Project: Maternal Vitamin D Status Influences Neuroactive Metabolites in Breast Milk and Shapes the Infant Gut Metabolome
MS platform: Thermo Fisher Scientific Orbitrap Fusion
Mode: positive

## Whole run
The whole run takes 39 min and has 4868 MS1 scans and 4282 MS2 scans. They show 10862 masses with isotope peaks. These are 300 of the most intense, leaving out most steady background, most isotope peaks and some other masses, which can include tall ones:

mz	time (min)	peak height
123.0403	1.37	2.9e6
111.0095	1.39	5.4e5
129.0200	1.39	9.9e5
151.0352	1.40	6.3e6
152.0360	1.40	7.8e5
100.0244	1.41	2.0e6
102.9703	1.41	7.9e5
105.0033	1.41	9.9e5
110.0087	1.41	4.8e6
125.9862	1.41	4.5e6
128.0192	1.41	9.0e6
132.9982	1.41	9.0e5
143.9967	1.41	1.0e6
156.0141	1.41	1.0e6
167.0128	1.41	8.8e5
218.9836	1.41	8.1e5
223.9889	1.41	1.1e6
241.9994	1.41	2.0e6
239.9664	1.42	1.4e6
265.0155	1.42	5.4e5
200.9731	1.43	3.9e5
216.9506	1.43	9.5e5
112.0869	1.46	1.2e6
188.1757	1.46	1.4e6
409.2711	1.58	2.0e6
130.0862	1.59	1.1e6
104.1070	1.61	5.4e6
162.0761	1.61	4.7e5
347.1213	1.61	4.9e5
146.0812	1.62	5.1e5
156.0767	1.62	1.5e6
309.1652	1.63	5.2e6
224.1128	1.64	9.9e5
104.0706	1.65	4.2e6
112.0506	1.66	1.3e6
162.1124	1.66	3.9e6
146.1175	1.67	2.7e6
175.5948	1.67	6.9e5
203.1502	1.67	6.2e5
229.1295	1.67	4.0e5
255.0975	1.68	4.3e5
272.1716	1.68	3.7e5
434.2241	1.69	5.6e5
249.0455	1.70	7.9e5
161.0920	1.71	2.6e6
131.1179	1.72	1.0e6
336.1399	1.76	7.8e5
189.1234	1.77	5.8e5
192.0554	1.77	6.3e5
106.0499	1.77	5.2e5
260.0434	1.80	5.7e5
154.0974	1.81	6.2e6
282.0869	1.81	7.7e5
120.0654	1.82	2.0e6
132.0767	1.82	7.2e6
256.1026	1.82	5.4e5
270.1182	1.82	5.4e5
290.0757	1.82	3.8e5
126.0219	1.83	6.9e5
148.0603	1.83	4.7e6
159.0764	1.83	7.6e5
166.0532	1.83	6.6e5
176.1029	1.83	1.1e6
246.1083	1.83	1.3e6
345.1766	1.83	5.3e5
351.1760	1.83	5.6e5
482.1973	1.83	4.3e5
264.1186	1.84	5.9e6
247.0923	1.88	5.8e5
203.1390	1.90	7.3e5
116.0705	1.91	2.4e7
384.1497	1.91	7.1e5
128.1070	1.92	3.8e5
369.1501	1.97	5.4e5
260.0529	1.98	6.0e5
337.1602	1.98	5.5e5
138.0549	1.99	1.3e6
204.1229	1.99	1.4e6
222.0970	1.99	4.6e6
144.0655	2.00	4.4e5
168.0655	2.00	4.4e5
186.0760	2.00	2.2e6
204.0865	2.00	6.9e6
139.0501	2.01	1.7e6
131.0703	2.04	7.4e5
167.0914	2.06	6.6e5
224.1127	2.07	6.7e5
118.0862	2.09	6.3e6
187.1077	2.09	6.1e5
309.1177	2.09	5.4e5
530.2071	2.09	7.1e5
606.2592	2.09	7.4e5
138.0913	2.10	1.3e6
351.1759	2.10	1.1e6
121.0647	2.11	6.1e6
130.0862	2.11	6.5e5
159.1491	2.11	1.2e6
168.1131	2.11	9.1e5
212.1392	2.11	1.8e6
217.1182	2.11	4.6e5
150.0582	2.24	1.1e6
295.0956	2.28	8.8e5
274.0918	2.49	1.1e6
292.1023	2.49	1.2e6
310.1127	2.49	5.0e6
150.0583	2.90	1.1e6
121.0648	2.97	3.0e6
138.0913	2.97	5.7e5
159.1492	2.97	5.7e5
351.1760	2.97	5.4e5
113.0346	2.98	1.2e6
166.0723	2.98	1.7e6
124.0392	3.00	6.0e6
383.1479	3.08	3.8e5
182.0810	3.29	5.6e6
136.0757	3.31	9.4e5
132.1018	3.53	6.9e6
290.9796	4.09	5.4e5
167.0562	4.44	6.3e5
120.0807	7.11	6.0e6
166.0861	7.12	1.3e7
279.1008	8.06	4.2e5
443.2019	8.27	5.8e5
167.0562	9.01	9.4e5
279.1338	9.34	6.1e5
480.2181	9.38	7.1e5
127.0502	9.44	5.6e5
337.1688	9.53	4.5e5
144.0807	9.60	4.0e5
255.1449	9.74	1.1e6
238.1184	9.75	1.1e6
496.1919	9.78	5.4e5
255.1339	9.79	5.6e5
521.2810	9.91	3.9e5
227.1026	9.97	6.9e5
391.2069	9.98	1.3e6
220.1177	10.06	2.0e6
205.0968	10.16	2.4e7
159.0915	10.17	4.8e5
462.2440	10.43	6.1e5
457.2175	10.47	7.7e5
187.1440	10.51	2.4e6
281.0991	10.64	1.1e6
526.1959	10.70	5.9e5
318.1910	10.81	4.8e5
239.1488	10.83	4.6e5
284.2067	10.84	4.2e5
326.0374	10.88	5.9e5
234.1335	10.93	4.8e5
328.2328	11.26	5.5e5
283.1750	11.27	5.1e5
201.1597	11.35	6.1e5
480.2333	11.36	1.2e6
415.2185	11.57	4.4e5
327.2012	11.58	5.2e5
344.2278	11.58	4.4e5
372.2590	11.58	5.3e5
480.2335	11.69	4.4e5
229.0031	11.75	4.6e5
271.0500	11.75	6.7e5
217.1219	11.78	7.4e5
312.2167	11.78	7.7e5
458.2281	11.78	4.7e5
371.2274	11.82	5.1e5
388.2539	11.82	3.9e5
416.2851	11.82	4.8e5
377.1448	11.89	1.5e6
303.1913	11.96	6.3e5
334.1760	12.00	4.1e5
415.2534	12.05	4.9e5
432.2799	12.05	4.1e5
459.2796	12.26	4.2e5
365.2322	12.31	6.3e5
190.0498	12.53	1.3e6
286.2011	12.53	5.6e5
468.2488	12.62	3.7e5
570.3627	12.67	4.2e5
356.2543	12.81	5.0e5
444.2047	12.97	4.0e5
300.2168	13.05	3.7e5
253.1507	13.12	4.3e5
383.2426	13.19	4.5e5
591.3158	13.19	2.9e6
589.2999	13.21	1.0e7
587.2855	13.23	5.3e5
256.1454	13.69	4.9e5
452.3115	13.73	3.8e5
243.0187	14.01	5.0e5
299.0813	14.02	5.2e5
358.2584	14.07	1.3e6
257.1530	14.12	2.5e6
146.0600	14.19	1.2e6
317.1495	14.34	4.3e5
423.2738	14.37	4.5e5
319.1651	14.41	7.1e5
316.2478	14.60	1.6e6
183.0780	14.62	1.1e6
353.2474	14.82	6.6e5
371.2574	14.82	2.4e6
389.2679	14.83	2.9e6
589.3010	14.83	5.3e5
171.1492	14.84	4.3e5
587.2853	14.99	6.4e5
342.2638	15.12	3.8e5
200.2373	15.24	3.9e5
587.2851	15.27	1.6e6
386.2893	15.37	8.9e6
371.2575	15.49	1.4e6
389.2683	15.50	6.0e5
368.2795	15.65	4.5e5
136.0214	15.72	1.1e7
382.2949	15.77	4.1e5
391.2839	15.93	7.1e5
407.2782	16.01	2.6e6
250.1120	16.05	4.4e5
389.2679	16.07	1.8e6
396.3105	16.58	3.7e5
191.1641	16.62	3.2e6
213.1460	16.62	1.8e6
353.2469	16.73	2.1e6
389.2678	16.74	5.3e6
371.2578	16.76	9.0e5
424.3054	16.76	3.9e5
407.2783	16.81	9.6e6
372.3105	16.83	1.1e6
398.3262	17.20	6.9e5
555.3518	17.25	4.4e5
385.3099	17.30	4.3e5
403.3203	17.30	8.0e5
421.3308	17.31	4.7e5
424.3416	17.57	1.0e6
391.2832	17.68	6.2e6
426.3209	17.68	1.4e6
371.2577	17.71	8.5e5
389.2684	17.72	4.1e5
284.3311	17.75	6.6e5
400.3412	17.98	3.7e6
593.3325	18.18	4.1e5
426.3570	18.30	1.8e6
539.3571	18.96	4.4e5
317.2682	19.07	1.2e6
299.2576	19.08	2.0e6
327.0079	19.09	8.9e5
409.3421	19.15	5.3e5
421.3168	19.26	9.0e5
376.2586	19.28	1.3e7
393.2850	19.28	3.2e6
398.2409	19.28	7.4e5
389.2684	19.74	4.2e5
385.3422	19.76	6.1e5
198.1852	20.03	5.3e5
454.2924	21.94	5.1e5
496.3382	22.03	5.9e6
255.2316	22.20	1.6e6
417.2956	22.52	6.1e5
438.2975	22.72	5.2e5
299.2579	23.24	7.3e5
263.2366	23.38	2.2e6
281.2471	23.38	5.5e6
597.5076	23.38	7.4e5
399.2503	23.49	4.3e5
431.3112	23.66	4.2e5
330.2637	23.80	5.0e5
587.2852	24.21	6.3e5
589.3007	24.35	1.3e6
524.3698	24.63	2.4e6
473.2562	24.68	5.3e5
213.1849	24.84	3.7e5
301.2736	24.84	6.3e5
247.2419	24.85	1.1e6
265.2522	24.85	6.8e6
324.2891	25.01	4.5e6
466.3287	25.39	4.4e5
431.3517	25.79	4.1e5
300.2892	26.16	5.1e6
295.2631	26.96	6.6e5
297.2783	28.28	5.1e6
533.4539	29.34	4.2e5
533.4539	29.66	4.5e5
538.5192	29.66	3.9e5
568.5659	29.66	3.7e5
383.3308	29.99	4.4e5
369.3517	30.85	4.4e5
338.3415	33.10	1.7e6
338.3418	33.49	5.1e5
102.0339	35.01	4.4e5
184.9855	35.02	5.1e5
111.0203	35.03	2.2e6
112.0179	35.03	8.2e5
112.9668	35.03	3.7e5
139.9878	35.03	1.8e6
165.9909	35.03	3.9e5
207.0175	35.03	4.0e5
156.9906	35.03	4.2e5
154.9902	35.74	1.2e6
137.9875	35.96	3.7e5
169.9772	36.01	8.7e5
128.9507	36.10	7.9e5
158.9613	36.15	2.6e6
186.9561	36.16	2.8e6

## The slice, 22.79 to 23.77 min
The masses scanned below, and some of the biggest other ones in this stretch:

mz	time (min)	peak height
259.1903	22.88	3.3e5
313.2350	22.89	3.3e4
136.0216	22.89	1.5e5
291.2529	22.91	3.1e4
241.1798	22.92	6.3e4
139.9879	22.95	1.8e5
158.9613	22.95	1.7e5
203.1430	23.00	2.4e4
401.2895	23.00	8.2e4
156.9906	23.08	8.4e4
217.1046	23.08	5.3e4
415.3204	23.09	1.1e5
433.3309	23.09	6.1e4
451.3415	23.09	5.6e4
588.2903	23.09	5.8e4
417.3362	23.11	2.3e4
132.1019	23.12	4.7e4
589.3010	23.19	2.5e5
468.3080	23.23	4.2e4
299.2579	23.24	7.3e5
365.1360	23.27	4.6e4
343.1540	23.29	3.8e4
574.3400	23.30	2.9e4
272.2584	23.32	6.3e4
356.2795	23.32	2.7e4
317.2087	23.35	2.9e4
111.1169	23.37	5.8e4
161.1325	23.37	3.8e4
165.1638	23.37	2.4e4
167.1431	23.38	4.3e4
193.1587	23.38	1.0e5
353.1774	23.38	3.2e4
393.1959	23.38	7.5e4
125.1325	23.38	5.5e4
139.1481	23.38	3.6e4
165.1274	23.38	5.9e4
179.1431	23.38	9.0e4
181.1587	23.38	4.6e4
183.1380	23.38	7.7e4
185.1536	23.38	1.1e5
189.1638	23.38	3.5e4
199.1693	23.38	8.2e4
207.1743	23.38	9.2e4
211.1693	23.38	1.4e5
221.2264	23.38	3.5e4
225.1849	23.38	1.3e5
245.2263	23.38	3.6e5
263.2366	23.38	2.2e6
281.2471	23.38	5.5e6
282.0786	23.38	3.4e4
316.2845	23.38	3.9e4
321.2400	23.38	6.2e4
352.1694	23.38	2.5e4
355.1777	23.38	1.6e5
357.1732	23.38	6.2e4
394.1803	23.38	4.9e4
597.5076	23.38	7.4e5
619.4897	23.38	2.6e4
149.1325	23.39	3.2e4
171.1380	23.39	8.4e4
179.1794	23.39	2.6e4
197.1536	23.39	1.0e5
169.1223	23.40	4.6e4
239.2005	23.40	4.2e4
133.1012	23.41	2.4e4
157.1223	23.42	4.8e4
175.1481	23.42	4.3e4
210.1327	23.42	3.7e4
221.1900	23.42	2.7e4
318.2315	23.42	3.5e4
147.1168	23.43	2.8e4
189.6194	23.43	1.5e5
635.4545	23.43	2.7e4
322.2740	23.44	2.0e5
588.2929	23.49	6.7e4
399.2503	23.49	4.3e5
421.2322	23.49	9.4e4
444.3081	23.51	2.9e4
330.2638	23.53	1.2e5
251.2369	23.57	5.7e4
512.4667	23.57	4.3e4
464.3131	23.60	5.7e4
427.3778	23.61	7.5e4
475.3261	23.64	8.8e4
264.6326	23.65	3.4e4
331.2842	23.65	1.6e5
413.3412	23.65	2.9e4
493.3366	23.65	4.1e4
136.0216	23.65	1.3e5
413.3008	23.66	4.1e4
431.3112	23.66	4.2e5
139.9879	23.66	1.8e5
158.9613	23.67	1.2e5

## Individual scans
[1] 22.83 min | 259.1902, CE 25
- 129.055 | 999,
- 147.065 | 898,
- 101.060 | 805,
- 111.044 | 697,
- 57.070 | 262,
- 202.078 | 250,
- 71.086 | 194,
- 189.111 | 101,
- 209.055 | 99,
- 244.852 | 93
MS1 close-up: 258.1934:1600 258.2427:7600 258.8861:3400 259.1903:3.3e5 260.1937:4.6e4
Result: [M+H]+ of C14H26O4; probably Mono(2-ethylhexyl) adipate, CCCCC(CC)COC(=O)CCCCC(=O)O or a near isomer. Estimated probability 0.82. Likely class: Fatty Acyls.
Assigned peaks: 147.065: C6H11O4+ loss of C8H16; 129.055: C6H9O3+ loss of C8H18O; 111.044: C6H7O2+; 101.060: C5H9O2+ loss of C9H18O2; 71.086: C5H11+ loss of C9H16O4; 57.070: C4H9+
Chance of each structure for C14H26O4 [M+H]+: Mono(2-ethylhexyl) adipate, CCCCC(CC)COC(=O)CCCCC(=O)O 0.20; Diisobutyl adipate, CC(C)COC(=O)CCCCC(=O)OCC(C)C 0.04; something else 0.76

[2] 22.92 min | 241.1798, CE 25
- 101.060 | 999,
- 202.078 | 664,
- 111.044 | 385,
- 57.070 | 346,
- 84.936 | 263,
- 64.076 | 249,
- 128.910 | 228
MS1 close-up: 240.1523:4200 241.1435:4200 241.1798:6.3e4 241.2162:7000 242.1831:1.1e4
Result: Ion formula probably C14H25O3+. Estimated probability 0.76.
Assigned peaks: 111.044: C6H7O2+ loss of C8H18O; 101.060: C5H9O2+ loss of C9H16O; 57.070: C4H9+ loss of C10H16O3
Chance of each structure for C14H26O4 [M+H-H2O]+: dibutyladipate, CCCCOC(=O)CCCCC(=O)OCCCC 0.24; something else 0.76

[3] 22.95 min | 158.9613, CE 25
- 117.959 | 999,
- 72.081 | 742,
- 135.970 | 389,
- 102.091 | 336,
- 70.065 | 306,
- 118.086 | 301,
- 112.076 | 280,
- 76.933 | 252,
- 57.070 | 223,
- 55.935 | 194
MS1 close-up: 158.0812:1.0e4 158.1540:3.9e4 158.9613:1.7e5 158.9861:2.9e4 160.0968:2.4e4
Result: Likely salt cluster ion. This scan alone may not settle the call. Estimated probability 0.78.

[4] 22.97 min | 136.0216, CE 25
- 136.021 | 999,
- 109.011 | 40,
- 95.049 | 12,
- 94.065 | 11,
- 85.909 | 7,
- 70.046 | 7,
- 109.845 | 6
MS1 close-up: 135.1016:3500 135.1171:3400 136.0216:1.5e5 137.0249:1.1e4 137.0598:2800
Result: Composition C7H6NS+; not identified further.

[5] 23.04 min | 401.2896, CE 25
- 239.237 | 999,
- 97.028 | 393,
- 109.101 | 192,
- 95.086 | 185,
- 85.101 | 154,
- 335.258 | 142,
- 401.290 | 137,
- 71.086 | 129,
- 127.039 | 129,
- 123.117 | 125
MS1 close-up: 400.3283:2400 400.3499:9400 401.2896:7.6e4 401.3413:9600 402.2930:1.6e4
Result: Composition C22H41O6+; not identified further. Estimated probability 0.94.
Assigned peaks: 401.290: C22H41O6+ precursor; 335.258: C21H35O3+; 239.237: C16H31O+ loss of C6H10O5; 127.039: C6H7O3+; 123.117: C9H15+; 109.101: C8H13+; 97.028: C5H5O2+; 95.086: C7H11+; 85.101: C6H13+; 71.086: C5H11+

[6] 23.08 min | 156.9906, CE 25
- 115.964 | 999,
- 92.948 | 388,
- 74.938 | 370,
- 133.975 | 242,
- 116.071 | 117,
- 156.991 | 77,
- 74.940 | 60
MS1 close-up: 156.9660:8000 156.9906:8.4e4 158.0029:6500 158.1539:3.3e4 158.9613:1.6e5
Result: Likely inorganic or metal-containing ion. Estimated probability 0.80.

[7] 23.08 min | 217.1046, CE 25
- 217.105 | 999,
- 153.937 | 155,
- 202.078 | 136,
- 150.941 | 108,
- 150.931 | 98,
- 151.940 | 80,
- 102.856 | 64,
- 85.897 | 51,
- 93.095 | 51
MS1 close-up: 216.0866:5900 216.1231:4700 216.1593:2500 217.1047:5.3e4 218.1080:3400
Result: Likely inorganic or metal-containing ion. This scan alone may not settle the call. Estimated probability 0.78.

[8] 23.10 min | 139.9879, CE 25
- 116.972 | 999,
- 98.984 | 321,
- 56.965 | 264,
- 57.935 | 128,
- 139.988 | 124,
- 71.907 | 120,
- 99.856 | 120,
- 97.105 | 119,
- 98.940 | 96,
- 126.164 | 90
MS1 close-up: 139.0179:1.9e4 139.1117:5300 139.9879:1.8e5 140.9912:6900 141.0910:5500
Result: Likely inorganic or metal-containing ion. Estimated probability 0.80.

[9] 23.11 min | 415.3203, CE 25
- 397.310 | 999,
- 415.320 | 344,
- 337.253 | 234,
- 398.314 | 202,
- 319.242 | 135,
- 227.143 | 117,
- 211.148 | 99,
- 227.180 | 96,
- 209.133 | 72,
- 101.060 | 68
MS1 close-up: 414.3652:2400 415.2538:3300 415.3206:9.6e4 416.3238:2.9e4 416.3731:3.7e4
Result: Level 3: related to the [M+H-H2O]+ ion of 12-Ketolithocholic acid, CC(CCC(=O)O)C1CCC2C3CCC4CC(O)CCC4(C)C3CC(=O)C12C, with +C3H6 (+42.0470 Da). (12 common, 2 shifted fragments) That gives C27H43O3+. Treat the relationship as a lead only.
Assigned peaks: 415.320: C27H43O3+ precursor; 397.310: C27H41O2+ loss of H2O; 337.253: C24H33O+; 319.242: C24H31+; 227.180: C17H23+ loss of C10H20O3; 211.148: C16H19+

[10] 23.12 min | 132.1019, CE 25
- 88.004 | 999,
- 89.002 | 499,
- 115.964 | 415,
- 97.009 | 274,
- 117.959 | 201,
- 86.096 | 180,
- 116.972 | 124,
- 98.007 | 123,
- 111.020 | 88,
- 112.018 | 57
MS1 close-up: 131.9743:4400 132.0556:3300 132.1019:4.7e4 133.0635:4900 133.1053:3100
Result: C6H14NO2+; most likely C6H13NO2 as [M+H]+. No structure assigned. Some main peaks are unassigned, so the spectrum may be mixed.

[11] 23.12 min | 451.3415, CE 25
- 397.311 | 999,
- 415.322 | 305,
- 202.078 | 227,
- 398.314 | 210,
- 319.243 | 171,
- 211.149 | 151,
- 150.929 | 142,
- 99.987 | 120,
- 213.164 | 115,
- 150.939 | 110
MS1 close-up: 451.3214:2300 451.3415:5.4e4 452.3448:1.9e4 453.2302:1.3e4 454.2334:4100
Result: Composition C27H47O5+; not identified further. Estimated probability 0.96. Likely class: Steroids and steroid derivatives.
Assigned peaks: 415.322: C27H43O3+ loss of 2 H2O; 397.311: C27H41O2+ loss of 3 H2O; 319.243: C24H31+; 213.164: C16H21+; 211.149: C16H19+
Chance of each structure: CCCOC(=O)CCC(C)C1CCC2C3C(O)CC4CC(O)CCC4(C)C3CC(O)C12C as [M+H]+ 0.08; CCC1C(O)C2C(CC(O)C3(C)C(C(C)CC(C)C(=O)O)CCC23)C2(C)CCC(O)CC12 as [M+H]+ 0.05; 5alpha-cholestane-3beta,4beta,6beta,8,15beta,24-hexaol, CC(C)C(O)CCC(C)C1CC(O)C2C1(C)CCC1C3(C)CCC(O)C(O)C3C(O)CC12O as [M+H-H2O]+ 0.04; something else 0.83

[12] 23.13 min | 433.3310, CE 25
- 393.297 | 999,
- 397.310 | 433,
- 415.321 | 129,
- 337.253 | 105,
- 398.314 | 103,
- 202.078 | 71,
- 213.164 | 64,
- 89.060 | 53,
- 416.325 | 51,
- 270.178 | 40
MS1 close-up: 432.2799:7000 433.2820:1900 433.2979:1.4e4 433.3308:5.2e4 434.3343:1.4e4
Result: Ion formula probably C27H45O4+.

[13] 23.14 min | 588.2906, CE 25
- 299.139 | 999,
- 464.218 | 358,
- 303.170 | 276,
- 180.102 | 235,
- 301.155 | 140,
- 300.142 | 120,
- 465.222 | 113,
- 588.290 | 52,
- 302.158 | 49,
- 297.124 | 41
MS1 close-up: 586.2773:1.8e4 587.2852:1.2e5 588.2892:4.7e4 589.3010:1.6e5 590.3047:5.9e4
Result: C33H39N4O6+; most likely C33H38N4O6 as [M+H]+. No structure assigned. Estimated probability 0.82. Likely class: Tetrapyrroles and derivatives. What was isolated is the M+1 isotope of that ion.

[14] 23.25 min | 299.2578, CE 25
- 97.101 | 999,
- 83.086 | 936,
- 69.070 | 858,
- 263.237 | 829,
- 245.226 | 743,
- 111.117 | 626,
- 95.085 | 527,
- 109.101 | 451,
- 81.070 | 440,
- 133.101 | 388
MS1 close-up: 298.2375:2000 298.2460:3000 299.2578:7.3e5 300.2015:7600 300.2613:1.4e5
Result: Level 3: related to FA 18:2, with +H2O (+18.0106 Da). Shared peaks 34, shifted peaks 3. Ion formula C18H35O3+. Probably water added: a hydrated form, or a less dehydrated ion of the same compound; the site is not known. The scaffold is a hypothesis.
Assigned peaks: 263.237: C18H31O+ loss of 2 H2O; 245.226: C18H29+ loss of 3 H2O; 133.101: C10H13+; 111.117: C8H15+ loss of C10H20O3; 109.101: C8H13+ loss of C10H22O3; 97.101: C7H13+; 95.085: C7H11+; 83.086: C6H11+; 81.070: C6H9+; 69.070: C5H9+

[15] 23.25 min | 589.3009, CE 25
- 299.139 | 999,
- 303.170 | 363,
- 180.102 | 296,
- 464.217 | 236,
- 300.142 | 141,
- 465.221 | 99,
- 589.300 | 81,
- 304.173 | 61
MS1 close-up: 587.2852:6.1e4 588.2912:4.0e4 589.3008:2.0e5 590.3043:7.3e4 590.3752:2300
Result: Tentatively C=CC1=C(C)C(Cc2[nH]c(Cc3[nH]c(C=C4NC(=O)C(C)=C4CC)c(C)c3CCC(=O)O)c(CCC(=O)O)c2C)NC1=O or a related isomer (C33H40N4O6, [M+H]+). Estimated probability 0.51. Likely class: Tetrapyrroles and derivatives.
Assigned peaks: 589.300: C33H41N4O6+ precursor; 464.217: C26H30N3O5+ loss of C7H11NO; 303.170: C17H23N2O3+; 299.139: C17H19N2O3+; 180.102: C10H14NO2+

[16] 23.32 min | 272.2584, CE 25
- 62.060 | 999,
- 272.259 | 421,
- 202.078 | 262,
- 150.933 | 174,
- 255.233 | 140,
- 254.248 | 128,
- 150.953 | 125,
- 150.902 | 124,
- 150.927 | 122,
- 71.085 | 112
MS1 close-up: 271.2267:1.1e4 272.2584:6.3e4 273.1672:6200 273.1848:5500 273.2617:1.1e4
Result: [M+H]+ of NAE 14:0, C16H33NO2 (rule-based lipid annotation). The spectrum gives chain length, not branching or attachment site.
Assigned peaks: 272.259: C16H34NO2+ precursor; 254.248: C16H32NO+ loss of H2O; 71.085: C5H11+; 62.060: C2H8NO+

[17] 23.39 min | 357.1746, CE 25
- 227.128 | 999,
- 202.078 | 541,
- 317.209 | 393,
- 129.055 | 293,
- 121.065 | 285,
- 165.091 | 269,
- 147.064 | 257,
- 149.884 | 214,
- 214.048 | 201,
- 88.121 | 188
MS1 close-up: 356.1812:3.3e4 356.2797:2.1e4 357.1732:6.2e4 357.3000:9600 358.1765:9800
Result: Low-mass fragments fit 129.055 C6H9O3+, 121.065 C8H9O+.

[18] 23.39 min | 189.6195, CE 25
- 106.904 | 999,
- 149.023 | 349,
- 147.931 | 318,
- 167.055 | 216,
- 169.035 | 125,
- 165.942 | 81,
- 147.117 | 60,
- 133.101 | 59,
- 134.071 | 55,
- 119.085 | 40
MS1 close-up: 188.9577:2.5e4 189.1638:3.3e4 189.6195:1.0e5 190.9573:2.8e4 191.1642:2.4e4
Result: Unassigned.

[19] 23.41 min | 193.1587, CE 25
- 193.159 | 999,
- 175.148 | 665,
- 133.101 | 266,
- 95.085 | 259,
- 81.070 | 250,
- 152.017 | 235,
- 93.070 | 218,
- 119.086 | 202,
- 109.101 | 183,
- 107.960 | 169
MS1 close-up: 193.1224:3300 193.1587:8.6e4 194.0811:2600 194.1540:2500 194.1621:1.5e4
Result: Composition C13H21O+; not identified further. Estimated probability 0.98.
Assigned peaks: 193.159: C13H21O+ precursor; 175.148: C13H19+ loss of H2O; 133.101: C10H13+ loss of C3H8O; 119.086: C9H11+ loss of C4H10O; 109.101: C8H13+ loss of C5H8O; 95.085: C7H11+ loss of C6H10O; 93.070: C7H9+ loss of C6H12O; 81.070: C6H9+ loss of C7H12O

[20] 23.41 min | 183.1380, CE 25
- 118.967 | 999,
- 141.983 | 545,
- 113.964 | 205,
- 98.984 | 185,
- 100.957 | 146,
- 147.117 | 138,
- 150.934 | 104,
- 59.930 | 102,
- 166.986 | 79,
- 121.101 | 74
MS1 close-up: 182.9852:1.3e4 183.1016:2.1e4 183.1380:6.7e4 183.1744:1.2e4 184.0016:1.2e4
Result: Ion formula probably C11H19O2+. This spectrum alone may not be enough to confirm it. Some main peaks are unassigned, so the spectrum may be mixed.

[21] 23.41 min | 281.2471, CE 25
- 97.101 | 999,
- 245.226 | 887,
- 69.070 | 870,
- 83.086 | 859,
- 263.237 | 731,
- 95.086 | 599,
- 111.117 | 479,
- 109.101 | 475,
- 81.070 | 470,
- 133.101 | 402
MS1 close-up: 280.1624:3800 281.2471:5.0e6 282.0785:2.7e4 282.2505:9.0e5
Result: Composition C18H33O2+; not identified further. Estimated probability 1.00.
Assigned peaks: 263.237: C18H31O+ loss of H2O; 245.226: C18H29+ loss of 2 H2O; 133.101: C10H13+; 111.117: C8H15+ loss of C10H18O2; 109.101: C8H13+ loss of C10H20O2; 97.101: C7H13+ loss of C11H20O2; 95.086: C7H11+ loss of C11H22O2; 83.086: C6H11+ loss of C12H22O2; 81.070: C6H9+; 69.070: C5H9+

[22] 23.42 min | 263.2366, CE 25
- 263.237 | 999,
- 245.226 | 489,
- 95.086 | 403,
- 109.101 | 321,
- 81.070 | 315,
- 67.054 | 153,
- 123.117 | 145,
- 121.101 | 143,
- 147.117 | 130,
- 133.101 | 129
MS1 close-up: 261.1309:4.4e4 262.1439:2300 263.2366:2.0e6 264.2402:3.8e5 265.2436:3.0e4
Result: Elutes with scan 21, and the two masses fit one molecule, C18H32O2, as [M+H]+ there and [M+H-H2O]+ here. The ion is then C18H31O+.
Assigned peaks: 263.237: C18H31O+ precursor; 245.226: C18H29+ loss of H2O; 147.117: C11H15+ loss of C7H16O; 133.101: C10H13+ loss of C8H18O; 123.117: C9H15+ loss of C9H16O; 121.101: C9H13+ loss of C9H18O; 109.101: C8H13+ loss of C10H18O; 95.086: C7H11+ loss of C11H20O; 81.070: C6H9+ loss of C12H22O; 67.054: C5H7+ loss of C13H24O

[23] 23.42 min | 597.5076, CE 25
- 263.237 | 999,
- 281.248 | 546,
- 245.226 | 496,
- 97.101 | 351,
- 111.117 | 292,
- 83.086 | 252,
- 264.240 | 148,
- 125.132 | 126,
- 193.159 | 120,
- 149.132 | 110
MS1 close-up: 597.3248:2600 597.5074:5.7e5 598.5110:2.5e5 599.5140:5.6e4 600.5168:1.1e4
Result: Composition C36H69O6+; not identified further. Estimated probability 0.99.
Assigned peaks: 281.248: C18H33O2+; 263.237: C18H31O+; 245.226: C18H29+; 193.159: C13H21O+; 149.132: C11H17+; 125.132: C9H17+; 111.117: C8H15+; 97.101: C7H13+; 83.086: C6H11+

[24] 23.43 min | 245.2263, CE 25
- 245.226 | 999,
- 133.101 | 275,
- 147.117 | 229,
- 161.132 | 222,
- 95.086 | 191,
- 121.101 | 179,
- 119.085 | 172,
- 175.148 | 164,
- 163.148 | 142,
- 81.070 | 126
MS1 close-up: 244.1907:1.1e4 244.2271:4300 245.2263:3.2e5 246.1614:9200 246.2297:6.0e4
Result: Appears at about the same time as scan 21, and the two masses fit one molecule, C18H32O2, as [M+H]+ there and [M+H-2H2O]+ here. The ion is then C18H29+.
Assigned peaks: 245.226: C18H29+ precursor; 175.148: C13H19+ loss of C5H10; 163.148: C12H19+ loss of C6H10; 161.132: C12H17+ loss of C6H12; 147.117: C11H15+ loss of C7H14; 133.101: C10H13+ loss of C8H16; 121.101: C9H13+ loss of C9H16; 119.085: C9H11+ loss of C9H18; 95.086: C7H11+ loss of C11H18; 81.070: C6H9+ loss of C12H20

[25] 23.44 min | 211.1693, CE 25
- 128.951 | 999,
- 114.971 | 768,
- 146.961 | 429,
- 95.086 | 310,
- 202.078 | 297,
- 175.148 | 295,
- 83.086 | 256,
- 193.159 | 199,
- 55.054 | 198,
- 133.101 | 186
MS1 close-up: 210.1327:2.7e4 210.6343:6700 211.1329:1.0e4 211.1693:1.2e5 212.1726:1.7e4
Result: Composition C13H23O2+; not identified further. Another ion of the same compound would help confirm this. Some main peaks are unassigned, so the spectrum may be mixed.

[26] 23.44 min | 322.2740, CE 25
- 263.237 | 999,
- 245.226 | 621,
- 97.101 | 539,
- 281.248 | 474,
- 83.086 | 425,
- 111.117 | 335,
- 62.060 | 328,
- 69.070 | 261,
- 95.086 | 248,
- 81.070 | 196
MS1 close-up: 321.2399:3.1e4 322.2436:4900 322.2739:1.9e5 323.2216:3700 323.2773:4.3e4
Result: Composition C20H36NO2+; not identified further. Estimated probability 0.97.
Assigned peaks: 281.248: C18H33O2+ loss of C2H3N; 263.237: C18H31O+ loss of C2H5NO; 245.226: C18H29+ loss of C2H7NO2; 111.117: C8H15+; 97.101: C7H13+; 95.086: C7H11+; 83.086: C6H11+; 81.070: C6H9+; 69.070: C5H9+; 62.060: C2H8NO+

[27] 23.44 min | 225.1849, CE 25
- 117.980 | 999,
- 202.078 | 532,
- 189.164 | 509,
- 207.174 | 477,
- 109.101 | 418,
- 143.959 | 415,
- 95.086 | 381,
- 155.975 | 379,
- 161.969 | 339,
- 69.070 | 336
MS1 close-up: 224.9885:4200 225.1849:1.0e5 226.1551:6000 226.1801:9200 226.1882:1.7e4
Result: Ion formula probably C14H25O2+. Some main peaks are unassigned, so the spectrum may be mixed.

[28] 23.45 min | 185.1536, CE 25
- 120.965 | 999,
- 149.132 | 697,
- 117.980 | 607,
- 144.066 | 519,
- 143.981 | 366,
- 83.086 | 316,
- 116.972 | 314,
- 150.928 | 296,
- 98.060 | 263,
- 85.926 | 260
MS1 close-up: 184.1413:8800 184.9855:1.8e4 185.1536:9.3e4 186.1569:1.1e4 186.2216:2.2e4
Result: C11H21O2+; most likely C11H20O2 as [M+H]+. No structure assigned. Some main peaks are unassigned, so the spectrum may be mixed.

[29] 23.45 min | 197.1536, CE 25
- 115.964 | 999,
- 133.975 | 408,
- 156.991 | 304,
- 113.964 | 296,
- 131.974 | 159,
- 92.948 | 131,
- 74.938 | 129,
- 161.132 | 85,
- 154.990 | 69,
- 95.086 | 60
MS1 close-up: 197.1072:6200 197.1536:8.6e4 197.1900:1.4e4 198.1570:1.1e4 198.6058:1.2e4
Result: Ion formula probably C12H21O2+. This spectrum alone may not be enough to confirm it. Some main peaks are unassigned, so the spectrum may be mixed.

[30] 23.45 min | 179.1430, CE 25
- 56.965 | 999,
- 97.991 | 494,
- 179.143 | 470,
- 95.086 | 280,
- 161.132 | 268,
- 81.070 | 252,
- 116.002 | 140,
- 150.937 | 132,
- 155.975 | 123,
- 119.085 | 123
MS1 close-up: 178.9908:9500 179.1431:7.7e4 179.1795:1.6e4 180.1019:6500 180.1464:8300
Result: Comes out with scan 29, and the two masses fit one molecule, C12H20O2, as [M+H]+ there and [M+H-H2O]+ here. So this ion is probably C12H19O+.

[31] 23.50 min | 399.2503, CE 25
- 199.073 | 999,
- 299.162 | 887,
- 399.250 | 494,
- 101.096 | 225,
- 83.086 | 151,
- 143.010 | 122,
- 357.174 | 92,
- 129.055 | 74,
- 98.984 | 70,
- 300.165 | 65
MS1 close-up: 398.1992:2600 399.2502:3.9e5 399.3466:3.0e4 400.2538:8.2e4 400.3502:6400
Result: C18H39O7P, [M+H]+: Tri(butoxyethyl)phosphate or an isomer (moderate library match). CCCCOCCOP(=O)(OCCOCCCC)OCCOCCCC. Class: Organic acids and derivatives / Organic phosphoric acids and derivatives.
Assigned peaks: 399.250: C18H40O7P+ precursor; 299.162: C12H28O6P+ loss of C6H12O; 199.073: C6H16O5P+; 143.010: C2H8O5P+; 101.096: C6H13O+; 98.984: H4O4P+; 83.086: C6H11+

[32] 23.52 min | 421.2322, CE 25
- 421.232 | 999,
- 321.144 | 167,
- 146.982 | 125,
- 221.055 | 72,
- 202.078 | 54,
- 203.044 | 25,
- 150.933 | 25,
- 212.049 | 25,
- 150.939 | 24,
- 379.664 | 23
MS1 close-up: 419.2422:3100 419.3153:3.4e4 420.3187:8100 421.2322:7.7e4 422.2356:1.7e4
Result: Comes out with scan 31, and together they fit one molecule, C18H39O7P, as [M+H]+ there and [M+Na]+ here. [M+Na]+ of C18H39O7P: Tri(butoxyethyl)phosphate, CCCCOCCOP(=O)(OCCOCCCC)OCCOCCCC, or an isomer much like it. Estimated probability 0.98. Likely class: Organic phosphoric acids and derivatives.
Assigned peaks: 421.232: C18H39NaO7P+ precursor; 321.144: C12H27NaO6P+ loss of C6H12O; 221.055: C6H15NaO5P+; 203.044: C6H13NaO4P+; 146.982: C2H5NaO4P+
Chance of each structure for C18H39O7P [M+Na]+: Tri(butoxyethyl)phosphate, CCCCOCCOP(=O)(OCCOCCCC)OCCOCCCC 0.37; something else 0.63

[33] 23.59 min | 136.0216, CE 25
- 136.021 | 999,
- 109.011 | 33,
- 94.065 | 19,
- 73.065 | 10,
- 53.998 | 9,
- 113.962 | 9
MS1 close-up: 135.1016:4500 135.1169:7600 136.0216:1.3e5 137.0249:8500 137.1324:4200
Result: Composition C7H6NS+; not identified further.

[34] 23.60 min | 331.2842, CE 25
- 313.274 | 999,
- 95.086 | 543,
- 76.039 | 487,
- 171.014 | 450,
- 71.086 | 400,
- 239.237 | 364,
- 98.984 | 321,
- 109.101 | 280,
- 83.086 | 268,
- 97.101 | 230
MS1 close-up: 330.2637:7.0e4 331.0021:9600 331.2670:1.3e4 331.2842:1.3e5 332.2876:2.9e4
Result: A weak lead: MG 16:0, C19H38O4, [M+H]+. Estimated probability 0.56.
Assigned peaks: 313.274: C19H37O3+ loss of H2O; 239.237: C16H31O+ loss of C3H8O3; 109.101: C8H13+; 97.101: C7H13+; 95.086: C7H11+; 83.086: C6H11+; 71.086: C5H11+

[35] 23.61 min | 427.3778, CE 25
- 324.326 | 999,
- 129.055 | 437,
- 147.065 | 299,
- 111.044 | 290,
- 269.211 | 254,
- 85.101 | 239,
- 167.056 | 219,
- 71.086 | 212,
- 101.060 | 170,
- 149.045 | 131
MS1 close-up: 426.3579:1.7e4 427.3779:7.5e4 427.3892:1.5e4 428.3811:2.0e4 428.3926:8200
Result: C26H51O4+; most likely C26H50O4 as [M+H]+. No structure assigned. This scan alone may not settle the call. Estimated probability 0.92.
Assigned peaks: 269.211: C16H29O3+ loss of C10H22O; 147.065: C6H11O4+; 129.055: C6H9O3+; 111.044: C6H7O2+; 101.060: C5H9O2+; 85.101: C6H13+; 71.086: C5H11+
Chance of each structure for C26H50O4 [M+H]+: bis(8-methylnonyl) hexanedioate, CC(C)CCCCCCCOC(=O)CCCCC(=O)OCCCCCCCC(C)C 0.23; didecyl hexanedioate, CCCCCCCCCCOC(=O)CCCCC(=O)OCCCCCCCCCC 0.05; CC(C)CCCC(C)CCOC(=O)CCCCC(=O)OCCC(C)CCCC(C)C (in silico) 0.04; bis(5-methyl-2-propan-2-ylhexyl) hexanedioate, CC(C)CCC(COC(=O)CCCCC(=O)OCC(CCC(C)C)C(C)C)C(C)C 0.04; bis(2-ethyloctyl) hexanedioate, CCCCCCC(CC)COC(=O)CCCCC(=O)OCC(CC)CCCCCC 0.03; something else 0.61

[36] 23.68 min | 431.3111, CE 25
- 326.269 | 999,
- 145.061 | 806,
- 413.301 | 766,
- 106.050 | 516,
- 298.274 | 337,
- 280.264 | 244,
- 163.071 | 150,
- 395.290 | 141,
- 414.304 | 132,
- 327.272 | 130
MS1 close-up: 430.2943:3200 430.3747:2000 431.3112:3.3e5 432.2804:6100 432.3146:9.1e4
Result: C22H43N2O6+; most likely C22H42N2O6 as [M+H]+. No structure assigned. Estimated probability 0.97. Likely class: Carboxylic acids and derivatives.
Assigned peaks: 413.301: C22H41N2O5+ loss of H2O; 395.290: C22H39N2O4+ loss of 2 H2O; 326.269: C19H36NO3+ loss of C3H7NO3; 298.274: C18H36NO2+ loss of C4H7NO4; 280.264: C18H34NO+ loss of C4H9NO5; 163.071: C5H11N2O4+; 145.061: C5H9N2O3+; 106.050: C3H8NO3+

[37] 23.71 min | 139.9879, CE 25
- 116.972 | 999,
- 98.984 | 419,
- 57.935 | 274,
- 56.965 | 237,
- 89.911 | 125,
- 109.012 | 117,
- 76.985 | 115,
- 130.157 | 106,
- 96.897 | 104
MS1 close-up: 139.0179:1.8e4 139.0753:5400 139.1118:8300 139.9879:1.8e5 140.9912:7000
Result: Likely inorganic or metal-containing ion. Estimated probability 0.80.

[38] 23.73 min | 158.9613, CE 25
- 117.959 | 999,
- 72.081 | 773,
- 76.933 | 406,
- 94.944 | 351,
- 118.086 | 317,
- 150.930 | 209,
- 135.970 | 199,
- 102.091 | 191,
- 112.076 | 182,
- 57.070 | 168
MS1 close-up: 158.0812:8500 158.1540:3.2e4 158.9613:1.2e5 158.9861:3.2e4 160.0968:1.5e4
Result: Likely salt cluster ion. Estimated probability 0.80.

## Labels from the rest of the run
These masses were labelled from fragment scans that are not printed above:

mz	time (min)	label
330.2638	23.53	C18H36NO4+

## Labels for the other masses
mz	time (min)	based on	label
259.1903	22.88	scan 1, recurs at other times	likely Mono(2-ethylhexyl) adipate or an isomer, C14H26O4 [M+H]+, usually a lab contaminant (perhaps background, or a peak's tail)
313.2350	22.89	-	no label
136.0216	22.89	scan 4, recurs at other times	probably C7H6NS+ (perhaps background, or a peak's tail)
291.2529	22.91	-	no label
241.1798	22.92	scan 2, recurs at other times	tentatively C14H25O3+ (perhaps background, or a peak's tail)
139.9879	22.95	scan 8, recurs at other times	probably an inorganic or metal-containing ion (perhaps background, or a peak's tail)
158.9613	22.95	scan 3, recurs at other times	probably a salt cluster ion (perhaps background, or a peak's tail)
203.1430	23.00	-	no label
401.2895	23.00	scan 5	C22H41O6+
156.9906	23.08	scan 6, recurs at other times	probably an inorganic or metal-containing ion (perhaps background, or a peak's tail)
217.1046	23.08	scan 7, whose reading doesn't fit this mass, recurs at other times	no label (perhaps background, or a peak's tail)
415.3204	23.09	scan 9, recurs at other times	C27H43O3+ (perhaps background, or a peak's tail)
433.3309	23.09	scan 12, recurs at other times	tentatively C27H45O4+ (perhaps background, or a peak's tail)
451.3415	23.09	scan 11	C27H47O5+
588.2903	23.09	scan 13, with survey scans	probably an isotope peak of 587.2854
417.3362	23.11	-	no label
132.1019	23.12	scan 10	probably C6H13NO2 [M+H]+ (the spectrum may be mixed)
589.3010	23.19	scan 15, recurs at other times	tentatively C=CC1=C(C)C(Cc2[nH]c(Cc3[nH]c(C=C4NC(=O)C(C)=C4CC)c(C)c3CCC(=O)O)c(CCC(=O)O)c2C)NC1=O or an isomer, C33H40N4O6 [M+H]+ (perhaps background, or a peak's tail)
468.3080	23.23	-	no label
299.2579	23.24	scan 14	C18H35O3+
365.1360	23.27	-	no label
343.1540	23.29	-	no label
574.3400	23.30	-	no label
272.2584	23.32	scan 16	NAE 14:0, C16H33NO2 [M+H]+
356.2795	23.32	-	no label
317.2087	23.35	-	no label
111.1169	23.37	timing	probably an in-source fragment of the molecule that gives 281.2471 (C18H32O2)
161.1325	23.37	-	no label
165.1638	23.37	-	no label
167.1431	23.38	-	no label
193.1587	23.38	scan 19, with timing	C13H21O+, probably an in-source fragment of the molecule that gives 597.5076 (C36H69O6+)
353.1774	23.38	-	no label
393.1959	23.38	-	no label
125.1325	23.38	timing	probably an in-source fragment of the molecule that gives 597.5076 (C36H69O6+)
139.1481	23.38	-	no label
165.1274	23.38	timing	probably [M+H-H2O]+ of the molecule that gives 183.1380 (tentatively C11H18O2)
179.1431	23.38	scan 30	tentatively C12H19O+ (the spectrum may be mixed)
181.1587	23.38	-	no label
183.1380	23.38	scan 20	tentatively C11H19O2+ (the spectrum may be mixed), which with 165.1274 and 147.1168 fits [M+H]+ of C11H18O2
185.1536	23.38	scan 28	probably C11H20O2 [M+H]+ (the spectrum may be mixed)
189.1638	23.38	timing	probably [M+H-2H2O]+ of the molecule that gives 225.1849 (tentatively C14H24O2)
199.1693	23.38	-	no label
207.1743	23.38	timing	probably [M+H-H2O]+ of the molecule that gives 225.1849 (tentatively C14H24O2)
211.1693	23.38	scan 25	probably C13H23O2+ (the spectrum may be mixed), which with 175.1481 fits [M+H]+ of C13H22O2
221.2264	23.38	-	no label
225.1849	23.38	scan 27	tentatively C14H25O2+ (the spectrum may be mixed), which with 207.1743 and 189.1638 fits [M+H]+ of C14H24O2
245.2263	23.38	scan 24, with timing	probably [M+H-2H2O]+ of the molecule that gives 281.2471 (C18H32O2)
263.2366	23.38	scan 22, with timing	probably [M+H-H2O]+ of the molecule that gives 281.2471 (C18H32O2)
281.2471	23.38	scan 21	C18H33O2+, which with 263.2366, 245.2263, 111.1169 and 133.1012 fits [M+H]+ of C18H32O2
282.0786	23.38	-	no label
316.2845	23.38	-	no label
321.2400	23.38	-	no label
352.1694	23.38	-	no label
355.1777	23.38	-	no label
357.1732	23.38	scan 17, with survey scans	probably an isotope peak of 355.1777
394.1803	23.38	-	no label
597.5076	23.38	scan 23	C36H69O6+
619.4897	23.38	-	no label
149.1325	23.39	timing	probably [M+H-2H2O]+ of the molecule that gives 185.1536 (C11H20O2)
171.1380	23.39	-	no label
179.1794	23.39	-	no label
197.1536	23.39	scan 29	tentatively C12H21O2+ (the spectrum may be mixed)
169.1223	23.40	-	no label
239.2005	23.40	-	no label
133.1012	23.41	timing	probably an in-source fragment of the molecule that gives 281.2471 (C18H32O2)
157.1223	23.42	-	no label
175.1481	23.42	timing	probably [M+H-2H2O]+ of the molecule that gives 211.1693 (C13H22O2)
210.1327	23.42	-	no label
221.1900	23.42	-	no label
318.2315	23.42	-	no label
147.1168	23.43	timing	probably [M+H-2H2O]+ of the molecule that gives 183.1380 (tentatively C11H18O2)
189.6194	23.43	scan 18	no label
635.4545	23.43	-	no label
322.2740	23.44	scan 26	C20H36NO2+
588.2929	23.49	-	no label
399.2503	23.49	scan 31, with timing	probably [M+H]+ of the molecule that gives 421.2322 (Tri(butoxyethyl)phosphate or an isomer), usually a lab contaminant
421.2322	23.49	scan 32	Tri(butoxyethyl)phosphate or an isomer, C18H39O7P [M+Na]+, usually a lab contaminant
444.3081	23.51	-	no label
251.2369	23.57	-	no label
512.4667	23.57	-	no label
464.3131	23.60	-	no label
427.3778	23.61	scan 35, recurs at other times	probably C26H50O4 [M+H]+ (perhaps background, or a peak's tail)
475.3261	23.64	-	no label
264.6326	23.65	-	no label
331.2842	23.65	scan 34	tentatively MG 16:0, C19H38O4 [M+H]+
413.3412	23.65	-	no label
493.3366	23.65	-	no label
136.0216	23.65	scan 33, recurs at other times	probably C7H6NS+ (perhaps background, or a peak's tail)
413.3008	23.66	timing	probably [M+H-H2O]+ of the molecule that gives 431.3112 (C22H42N2O6)
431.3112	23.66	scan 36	probably C22H42N2O6 [M+H]+
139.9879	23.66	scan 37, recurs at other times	probably an inorganic or metal-containing ion (perhaps background, or a peak's tail)
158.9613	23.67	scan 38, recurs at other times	probably a salt cluster ion (perhaps background, or a peak's tail)

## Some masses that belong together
- At 23.38 min, 2 masses probably come from one molecule, C11H20O2: 185.1536 [M+H]+ and 149.1325 [M+H-2H2O]+.
- At 23.38 min, 5 masses probably come from one molecule, C18H32O2: 281.2471 [M+H]+, 263.2366 [M+H-H2O]+, 245.2263 [M+H-2H2O]+, 111.1169 fragment and 133.1012 fragment.
- At 23.38 min, 2 masses probably come from one molecule, C13H22O2: 211.1693 [M+H]+ and 175.1481 [M+H-2H2O]+.
- At 23.38 min, 3 masses probably come from one molecule, C14H24O2: 225.1849 [M+H]+, 207.1743 [M+H-H2O]+ and 189.1638 [M+H-2H2O]+.
- At 23.38 min, 3 masses probably come from one molecule, C11H18O2: 183.1380 [M+H]+, 165.1274 [M+H-H2O]+ and 147.1168 [M+H-2H2O]+.
- At 23.49 min, 2 masses probably come from one molecule, Tri(butoxyethyl)phosphate or an isomer (C18H39O7P), usually a lab contaminant: 421.2322 [M+Na]+ and 399.2503 [M+H]+.
- At 23.66 min, 2 masses probably come from one molecule, C22H42N2O6: 431.3112 [M+H]+ and 413.3008 [M+H-H2O]+.